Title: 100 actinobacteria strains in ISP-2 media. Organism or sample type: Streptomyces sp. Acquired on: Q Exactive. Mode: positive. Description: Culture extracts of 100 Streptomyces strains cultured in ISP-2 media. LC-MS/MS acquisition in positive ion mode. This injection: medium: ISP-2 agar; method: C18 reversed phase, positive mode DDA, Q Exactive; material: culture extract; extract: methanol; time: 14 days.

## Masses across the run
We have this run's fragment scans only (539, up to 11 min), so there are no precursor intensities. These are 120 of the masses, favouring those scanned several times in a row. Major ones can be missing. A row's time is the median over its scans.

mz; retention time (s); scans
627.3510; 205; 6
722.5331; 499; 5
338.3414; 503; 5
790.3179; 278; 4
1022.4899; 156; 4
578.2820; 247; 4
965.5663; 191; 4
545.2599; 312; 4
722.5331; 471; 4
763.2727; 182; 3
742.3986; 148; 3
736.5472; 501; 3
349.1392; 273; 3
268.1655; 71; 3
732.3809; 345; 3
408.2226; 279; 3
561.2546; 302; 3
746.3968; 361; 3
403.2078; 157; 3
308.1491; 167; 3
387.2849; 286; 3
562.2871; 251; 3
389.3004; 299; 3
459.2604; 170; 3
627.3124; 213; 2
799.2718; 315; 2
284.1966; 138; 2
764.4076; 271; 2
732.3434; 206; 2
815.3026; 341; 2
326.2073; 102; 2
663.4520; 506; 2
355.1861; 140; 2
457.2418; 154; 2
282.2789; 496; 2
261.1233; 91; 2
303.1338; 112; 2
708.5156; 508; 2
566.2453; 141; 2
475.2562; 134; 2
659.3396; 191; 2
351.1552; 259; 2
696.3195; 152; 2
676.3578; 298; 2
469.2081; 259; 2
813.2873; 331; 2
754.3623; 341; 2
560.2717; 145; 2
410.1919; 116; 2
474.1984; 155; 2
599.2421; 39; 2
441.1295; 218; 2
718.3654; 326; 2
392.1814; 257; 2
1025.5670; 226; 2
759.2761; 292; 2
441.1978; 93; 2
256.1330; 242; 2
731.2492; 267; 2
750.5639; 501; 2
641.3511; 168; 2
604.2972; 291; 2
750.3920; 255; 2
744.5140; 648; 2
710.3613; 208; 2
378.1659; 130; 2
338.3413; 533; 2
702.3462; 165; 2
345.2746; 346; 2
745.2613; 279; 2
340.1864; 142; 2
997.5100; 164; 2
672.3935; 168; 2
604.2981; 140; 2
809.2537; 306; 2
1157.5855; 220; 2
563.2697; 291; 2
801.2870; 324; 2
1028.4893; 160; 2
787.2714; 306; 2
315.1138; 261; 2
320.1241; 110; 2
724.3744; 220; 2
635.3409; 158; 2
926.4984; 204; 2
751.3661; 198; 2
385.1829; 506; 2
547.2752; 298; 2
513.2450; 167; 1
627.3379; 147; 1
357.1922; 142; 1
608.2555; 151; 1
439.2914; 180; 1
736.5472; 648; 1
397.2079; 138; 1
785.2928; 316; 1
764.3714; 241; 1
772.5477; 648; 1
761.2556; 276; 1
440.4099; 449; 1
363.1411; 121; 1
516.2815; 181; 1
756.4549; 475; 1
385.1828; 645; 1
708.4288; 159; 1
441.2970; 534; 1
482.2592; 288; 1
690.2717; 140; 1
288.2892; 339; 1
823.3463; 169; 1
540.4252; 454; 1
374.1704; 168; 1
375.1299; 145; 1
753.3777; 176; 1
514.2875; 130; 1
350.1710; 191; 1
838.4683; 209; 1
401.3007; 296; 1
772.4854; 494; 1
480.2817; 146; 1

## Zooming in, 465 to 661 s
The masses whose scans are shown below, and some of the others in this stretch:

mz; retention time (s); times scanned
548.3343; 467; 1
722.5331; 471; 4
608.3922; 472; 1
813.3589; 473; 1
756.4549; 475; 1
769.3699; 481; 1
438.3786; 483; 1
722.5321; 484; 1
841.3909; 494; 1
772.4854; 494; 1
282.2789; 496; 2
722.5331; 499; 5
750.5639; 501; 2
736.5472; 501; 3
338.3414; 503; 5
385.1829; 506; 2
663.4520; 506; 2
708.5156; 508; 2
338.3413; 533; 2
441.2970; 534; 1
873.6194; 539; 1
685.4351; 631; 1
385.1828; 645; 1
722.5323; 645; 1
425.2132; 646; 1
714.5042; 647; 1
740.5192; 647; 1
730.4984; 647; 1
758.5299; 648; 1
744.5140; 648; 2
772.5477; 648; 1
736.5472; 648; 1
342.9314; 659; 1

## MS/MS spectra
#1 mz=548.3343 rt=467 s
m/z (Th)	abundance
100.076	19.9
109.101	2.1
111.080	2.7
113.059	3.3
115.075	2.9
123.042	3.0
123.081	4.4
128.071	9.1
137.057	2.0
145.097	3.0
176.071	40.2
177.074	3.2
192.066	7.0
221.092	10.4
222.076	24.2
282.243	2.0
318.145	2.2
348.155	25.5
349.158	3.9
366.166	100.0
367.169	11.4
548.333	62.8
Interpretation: Candidate ion formulas, none certain: C29H46N3O7+, score 0.11. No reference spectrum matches.

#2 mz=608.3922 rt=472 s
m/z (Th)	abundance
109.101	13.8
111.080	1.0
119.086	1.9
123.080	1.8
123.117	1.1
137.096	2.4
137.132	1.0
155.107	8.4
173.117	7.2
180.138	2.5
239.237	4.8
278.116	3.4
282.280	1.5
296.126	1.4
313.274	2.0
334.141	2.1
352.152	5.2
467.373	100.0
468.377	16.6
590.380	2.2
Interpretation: The ion is C30H59NO9P+. Estimated probability 1.00.
Peak formulas, by exact mass:
  109.101 C8H13+
  155.107 C9H15O2+
  173.117 C9H17O3+
  239.237 C16H31O+
  352.152 C14H27NO7P+
  467.373 C28H51O5+

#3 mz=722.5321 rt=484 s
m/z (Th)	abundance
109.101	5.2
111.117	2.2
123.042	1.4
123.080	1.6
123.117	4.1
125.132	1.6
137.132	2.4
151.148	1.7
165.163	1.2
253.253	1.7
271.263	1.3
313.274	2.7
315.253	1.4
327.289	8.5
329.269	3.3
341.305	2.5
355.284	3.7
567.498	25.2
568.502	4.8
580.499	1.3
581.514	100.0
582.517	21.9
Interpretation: The ion is C38H77NO9P+. Estimated probability 0.91.
Peak formulas, by exact mass:
  109.101 C8H13+
  123.117 C9H15+
  327.289 C20H39O3+
  567.498 C35H67O5+
  581.514 C36H69O5+

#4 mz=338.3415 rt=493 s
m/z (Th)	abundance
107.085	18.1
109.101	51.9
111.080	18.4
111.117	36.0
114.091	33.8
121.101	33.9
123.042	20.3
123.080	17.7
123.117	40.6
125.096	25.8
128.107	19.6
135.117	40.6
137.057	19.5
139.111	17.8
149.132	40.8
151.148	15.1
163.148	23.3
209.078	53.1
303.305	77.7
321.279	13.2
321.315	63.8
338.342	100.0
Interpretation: Tentatively the lipid FA 22:1 amide (C22H43NO, [M+H]+). Estimated probability 0.58.
Peak formulas, by exact mass:
  107.085 C8H11+
  109.101 C8H13+
  111.080 C7H11O+
  111.117 C8H15+
  114.091 C6H12NO+
  121.101 C9H13+
  123.080 C8H11O+
  123.117 C9H15+
  125.096 C8H13O+
  128.107 C7H14NO+
  135.117 C10H15+
  139.111 C9H15O+
  149.132 C11H17+
  151.148 C11H19+
  163.148 C12H19+
  303.305 C22H39+
  321.315 C22H41O+
  338.342 precursor

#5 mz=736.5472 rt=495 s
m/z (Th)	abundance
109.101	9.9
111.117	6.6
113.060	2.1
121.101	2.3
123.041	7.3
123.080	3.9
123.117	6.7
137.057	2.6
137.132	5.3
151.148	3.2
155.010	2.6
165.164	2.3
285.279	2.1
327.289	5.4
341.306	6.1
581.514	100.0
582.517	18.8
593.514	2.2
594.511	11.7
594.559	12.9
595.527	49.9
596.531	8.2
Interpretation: Tentatively the lipid PE 34:0;O (C39H78NO9P, [M+H]+). Estimated probability 0.57.
Peak formulas, by exact mass:
  109.101 C8H13+
  111.117 C8H15+
  123.117 C9H15+
  137.132 C10H17+
  327.289 C20H39O3+
  341.306 C21H41O3+
  581.514 C36H69O5+
  594.511 C36H68NO5+
  595.527 C37H71O5+

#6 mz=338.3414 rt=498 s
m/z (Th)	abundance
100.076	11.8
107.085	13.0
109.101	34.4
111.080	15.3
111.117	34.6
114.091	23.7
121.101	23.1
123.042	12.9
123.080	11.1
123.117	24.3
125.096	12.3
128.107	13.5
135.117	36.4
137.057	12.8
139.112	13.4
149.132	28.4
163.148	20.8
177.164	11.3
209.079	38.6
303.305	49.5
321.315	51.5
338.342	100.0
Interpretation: Tentatively the lipid FA 22:1 amide (C22H43NO, [M+H]+). Estimated probability 0.59.
Peak formulas, by exact mass:
  100.076 C5H10NO+
  107.085 C8H11+
  109.101 C8H13+
  111.080 C7H11O+
  111.117 C8H15+
  114.091 C6H12NO+
  121.101 C9H13+
  123.080 C8H11O+
  123.117 C9H15+
  125.096 C8H13O+
  128.107 C7H14NO+
  135.117 C10H15+
  139.112 C9H15O+
  149.132 C11H17+
  163.148 C12H19+
  177.164 C13H21+
  303.305 C22H39+
  321.315 C22H41O+
  338.342 precursor

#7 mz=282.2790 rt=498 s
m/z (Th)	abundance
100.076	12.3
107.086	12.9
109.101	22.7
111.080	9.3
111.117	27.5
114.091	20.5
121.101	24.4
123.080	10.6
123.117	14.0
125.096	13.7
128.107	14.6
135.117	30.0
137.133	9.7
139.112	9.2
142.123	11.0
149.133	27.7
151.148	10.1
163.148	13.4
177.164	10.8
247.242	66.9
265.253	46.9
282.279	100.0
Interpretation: Tentatively the lipid FA 18:1 amide (C18H35NO, [M+H]+). Estimated probability 0.52.
Peak formulas, by exact mass:
  100.076 C5H10NO+
  107.086 C8H11+
  109.101 C8H13+
  111.080 C7H11O+
  111.117 C8H15+
  114.091 C6H12NO+
  121.101 C9H13+
  123.080 C8H11O+
  123.117 C9H15+
  125.096 C8H13O+
  128.107 C7H14NO+
  135.117 C10H15+
  137.133 C10H17+
  139.112 C9H15O+
  142.123 C8H16NO+
  149.133 C11H17+
  151.148 C11H19+
  247.242 C18H31+
  265.253 C18H33O+
  282.279 precursor

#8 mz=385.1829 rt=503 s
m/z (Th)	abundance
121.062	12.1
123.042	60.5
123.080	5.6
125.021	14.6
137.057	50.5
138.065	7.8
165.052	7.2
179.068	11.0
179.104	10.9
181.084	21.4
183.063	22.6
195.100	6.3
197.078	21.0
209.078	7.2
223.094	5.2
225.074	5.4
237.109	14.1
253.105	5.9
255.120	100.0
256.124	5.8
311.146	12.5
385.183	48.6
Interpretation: Tentative composition C17H30NaO8+. Estimated probability 0.60.
Peak formulas, by exact mass:
  121.062 C6H10NaO+
  123.042 C5H8NaO2+
  123.080 C8H11O+
  125.021 C4H6NaO3+
  137.057 C6H10NaO2+
  165.052 C7H10NaO3+
  179.068 C8H12NaO3+
  179.104 C9H16NaO2+
  181.084 C8H14NaO3+
  183.063 C7H12NaO4+
  195.100 C9H16NaO3+
  197.078 C8H14NaO4+
  209.078 C9H14NaO4+
  223.094 C10H16NaO4+
  225.074 C9H14NaO5+
  237.109 C11H18NaO4+
  253.105 C11H18NaO5+
  255.120 C11H20NaO5+
  311.146 C14H24NaO6+
  385.183 precursor

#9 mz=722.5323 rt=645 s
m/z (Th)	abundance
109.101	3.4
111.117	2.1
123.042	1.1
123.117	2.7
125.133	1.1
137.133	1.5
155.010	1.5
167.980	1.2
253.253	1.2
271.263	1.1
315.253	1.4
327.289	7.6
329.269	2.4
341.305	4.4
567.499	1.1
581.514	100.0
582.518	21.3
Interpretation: Tentative composition C38H77NO9P+. Estimated probability 0.83.
Peak formulas, by exact mass:
  327.289 C20H39O3+
  341.305 C21H41O3+
  581.514 C36H69O5+

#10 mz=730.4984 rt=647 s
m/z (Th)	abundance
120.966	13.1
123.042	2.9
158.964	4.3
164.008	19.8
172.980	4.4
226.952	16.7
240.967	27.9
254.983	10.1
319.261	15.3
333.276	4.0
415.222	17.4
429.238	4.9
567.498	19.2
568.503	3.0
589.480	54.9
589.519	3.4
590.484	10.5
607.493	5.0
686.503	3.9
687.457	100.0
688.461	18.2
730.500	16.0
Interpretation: Likely the lipid PE 32:0;O (C37H74NO9P, [M+Na]+). Estimated probability 0.88.
Peak formulas, by exact mass:
  164.008 C2H8NNaO4P+
  319.261 C19H36NaO2+
  415.222 C19H37NaO6P+
  429.238 C20H39NaO6P+
  589.480 C35H66NaO5+
  607.493 C35H68NaO6+
  687.457 C35H69NaO9P+
  730.500 precursor

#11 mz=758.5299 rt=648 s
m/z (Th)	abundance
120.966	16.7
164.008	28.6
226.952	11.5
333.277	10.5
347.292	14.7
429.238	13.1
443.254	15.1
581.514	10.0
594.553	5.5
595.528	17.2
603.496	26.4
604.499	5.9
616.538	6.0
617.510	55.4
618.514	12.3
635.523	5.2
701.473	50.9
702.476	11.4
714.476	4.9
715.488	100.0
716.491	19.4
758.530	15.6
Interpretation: Tentative composition C39H78NNaO9P+. Another ion of the same compound would help confirm this. Estimated probability 0.76.
Peak formulas, by exact mass:
  164.008 C2H8NNaO4P+
  347.292 C21H40NaO2+
  429.238 C20H39NaO6P+
  443.254 C21H41NaO6P+
  617.510 C37H70NaO5+
  635.523 C37H72NaO6+
  701.473 C36H71NaO9P+
  715.488 C37H73NaO9P+
  758.530 precursor

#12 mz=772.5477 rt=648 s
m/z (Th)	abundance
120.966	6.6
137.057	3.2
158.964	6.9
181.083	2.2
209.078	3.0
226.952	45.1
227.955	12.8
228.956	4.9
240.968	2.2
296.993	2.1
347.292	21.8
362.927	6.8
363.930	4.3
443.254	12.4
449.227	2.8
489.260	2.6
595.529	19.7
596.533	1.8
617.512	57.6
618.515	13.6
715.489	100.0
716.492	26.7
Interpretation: Tentative composition C40H80NNaO9P+. Estimated probability 0.53.
Peak formulas, by exact mass:
  347.292 C21H40NaO2+
  443.254 C21H41NaO6P+
  715.489 C37H73NaO9P+

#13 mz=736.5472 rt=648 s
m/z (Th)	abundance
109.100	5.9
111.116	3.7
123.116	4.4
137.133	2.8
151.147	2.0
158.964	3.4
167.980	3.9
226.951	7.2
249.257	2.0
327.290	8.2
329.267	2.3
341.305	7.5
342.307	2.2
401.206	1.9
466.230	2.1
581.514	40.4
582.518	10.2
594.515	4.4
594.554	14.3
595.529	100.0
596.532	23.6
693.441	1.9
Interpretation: The ion is C39H79NO9P+. Estimated probability 0.95.
Peak formulas, by exact mass:
  109.100 C8H13+
  123.116 C9H15+
  327.290 C20H39O3+
  341.305 C21H41O3+
  581.514 C36H69O5+
  595.529 C37H71O5+

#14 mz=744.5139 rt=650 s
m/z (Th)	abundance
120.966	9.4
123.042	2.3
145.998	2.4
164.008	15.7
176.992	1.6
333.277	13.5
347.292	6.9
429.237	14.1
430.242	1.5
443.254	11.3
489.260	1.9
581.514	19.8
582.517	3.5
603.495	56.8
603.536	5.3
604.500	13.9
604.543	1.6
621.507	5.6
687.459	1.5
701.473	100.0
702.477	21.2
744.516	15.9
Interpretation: Tentatively the lipid PE 33:0;O (C38H76NO9P, [M+Na]+). Estimated probability 0.78.
Peak formulas, by exact mass:
  164.008 C2H8NNaO4P+
  333.277 C20H38NaO2+
  347.292 C21H40NaO2+
  429.237 C20H39NaO6P+
  443.254 C21H41NaO6P+
  603.495 C36H68NaO5+
  621.507 C36H70NaO6+
  701.473 C36H71NaO9P+
  744.516 precursor

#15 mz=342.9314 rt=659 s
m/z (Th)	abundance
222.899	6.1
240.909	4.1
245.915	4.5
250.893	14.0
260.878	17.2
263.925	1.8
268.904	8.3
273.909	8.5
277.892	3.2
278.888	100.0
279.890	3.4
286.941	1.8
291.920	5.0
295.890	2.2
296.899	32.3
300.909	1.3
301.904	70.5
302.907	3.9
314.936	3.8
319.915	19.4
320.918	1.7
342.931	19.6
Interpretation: Likely inorganic or metal-containing ion. Estimated probability 0.80.

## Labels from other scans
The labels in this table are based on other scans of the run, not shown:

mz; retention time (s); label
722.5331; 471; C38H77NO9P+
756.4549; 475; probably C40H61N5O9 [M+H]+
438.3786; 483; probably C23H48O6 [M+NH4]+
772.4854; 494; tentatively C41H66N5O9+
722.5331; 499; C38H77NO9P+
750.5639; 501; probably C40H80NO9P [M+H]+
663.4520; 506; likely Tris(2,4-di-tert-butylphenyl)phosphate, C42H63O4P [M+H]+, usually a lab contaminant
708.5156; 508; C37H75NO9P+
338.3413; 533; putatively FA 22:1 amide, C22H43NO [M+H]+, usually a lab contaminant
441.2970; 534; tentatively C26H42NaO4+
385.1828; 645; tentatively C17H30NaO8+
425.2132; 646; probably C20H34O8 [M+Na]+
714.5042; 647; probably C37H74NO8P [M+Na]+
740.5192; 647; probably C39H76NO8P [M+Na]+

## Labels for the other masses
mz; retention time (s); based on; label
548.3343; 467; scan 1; unknown
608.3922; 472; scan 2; C30H59NO9P+
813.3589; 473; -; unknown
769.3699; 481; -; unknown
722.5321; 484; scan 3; C38H77NO9P+
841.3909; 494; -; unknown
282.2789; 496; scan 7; tentatively FA 18:1 amide, C18H35NO [M+H]+, usually a lab contaminant
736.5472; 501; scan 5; tentatively PE 34:0;O, C39H78NO9P [M+H]+
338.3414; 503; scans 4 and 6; tentatively FA 22:1 amide, C22H43NO [M+H]+, usually a lab contaminant
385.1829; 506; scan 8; tentatively C17H30NaO8+
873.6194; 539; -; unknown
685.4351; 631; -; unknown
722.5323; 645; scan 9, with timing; probably [M+H]+ of the molecule that gives 744.5140 (tentatively PE 33:0;O)
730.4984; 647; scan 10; likely PE 32:0;O, C37H74NO9P [M+Na]+
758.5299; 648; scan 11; tentatively C39H78NNaO9P+
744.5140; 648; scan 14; tentatively PE 33:0;O, C38H76NO9P [M+Na]+
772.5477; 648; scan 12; tentatively C40H80NNaO9P+
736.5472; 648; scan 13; C39H79NO9P+
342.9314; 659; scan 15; probably an inorganic or metal-containing ion

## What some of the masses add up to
- At 648 s, 2 masses probably come from one molecule, tentatively PE 33:0;O (C38H76NO9P): 744.5140 [M+Na]+ and 722.5323 [M+H]+.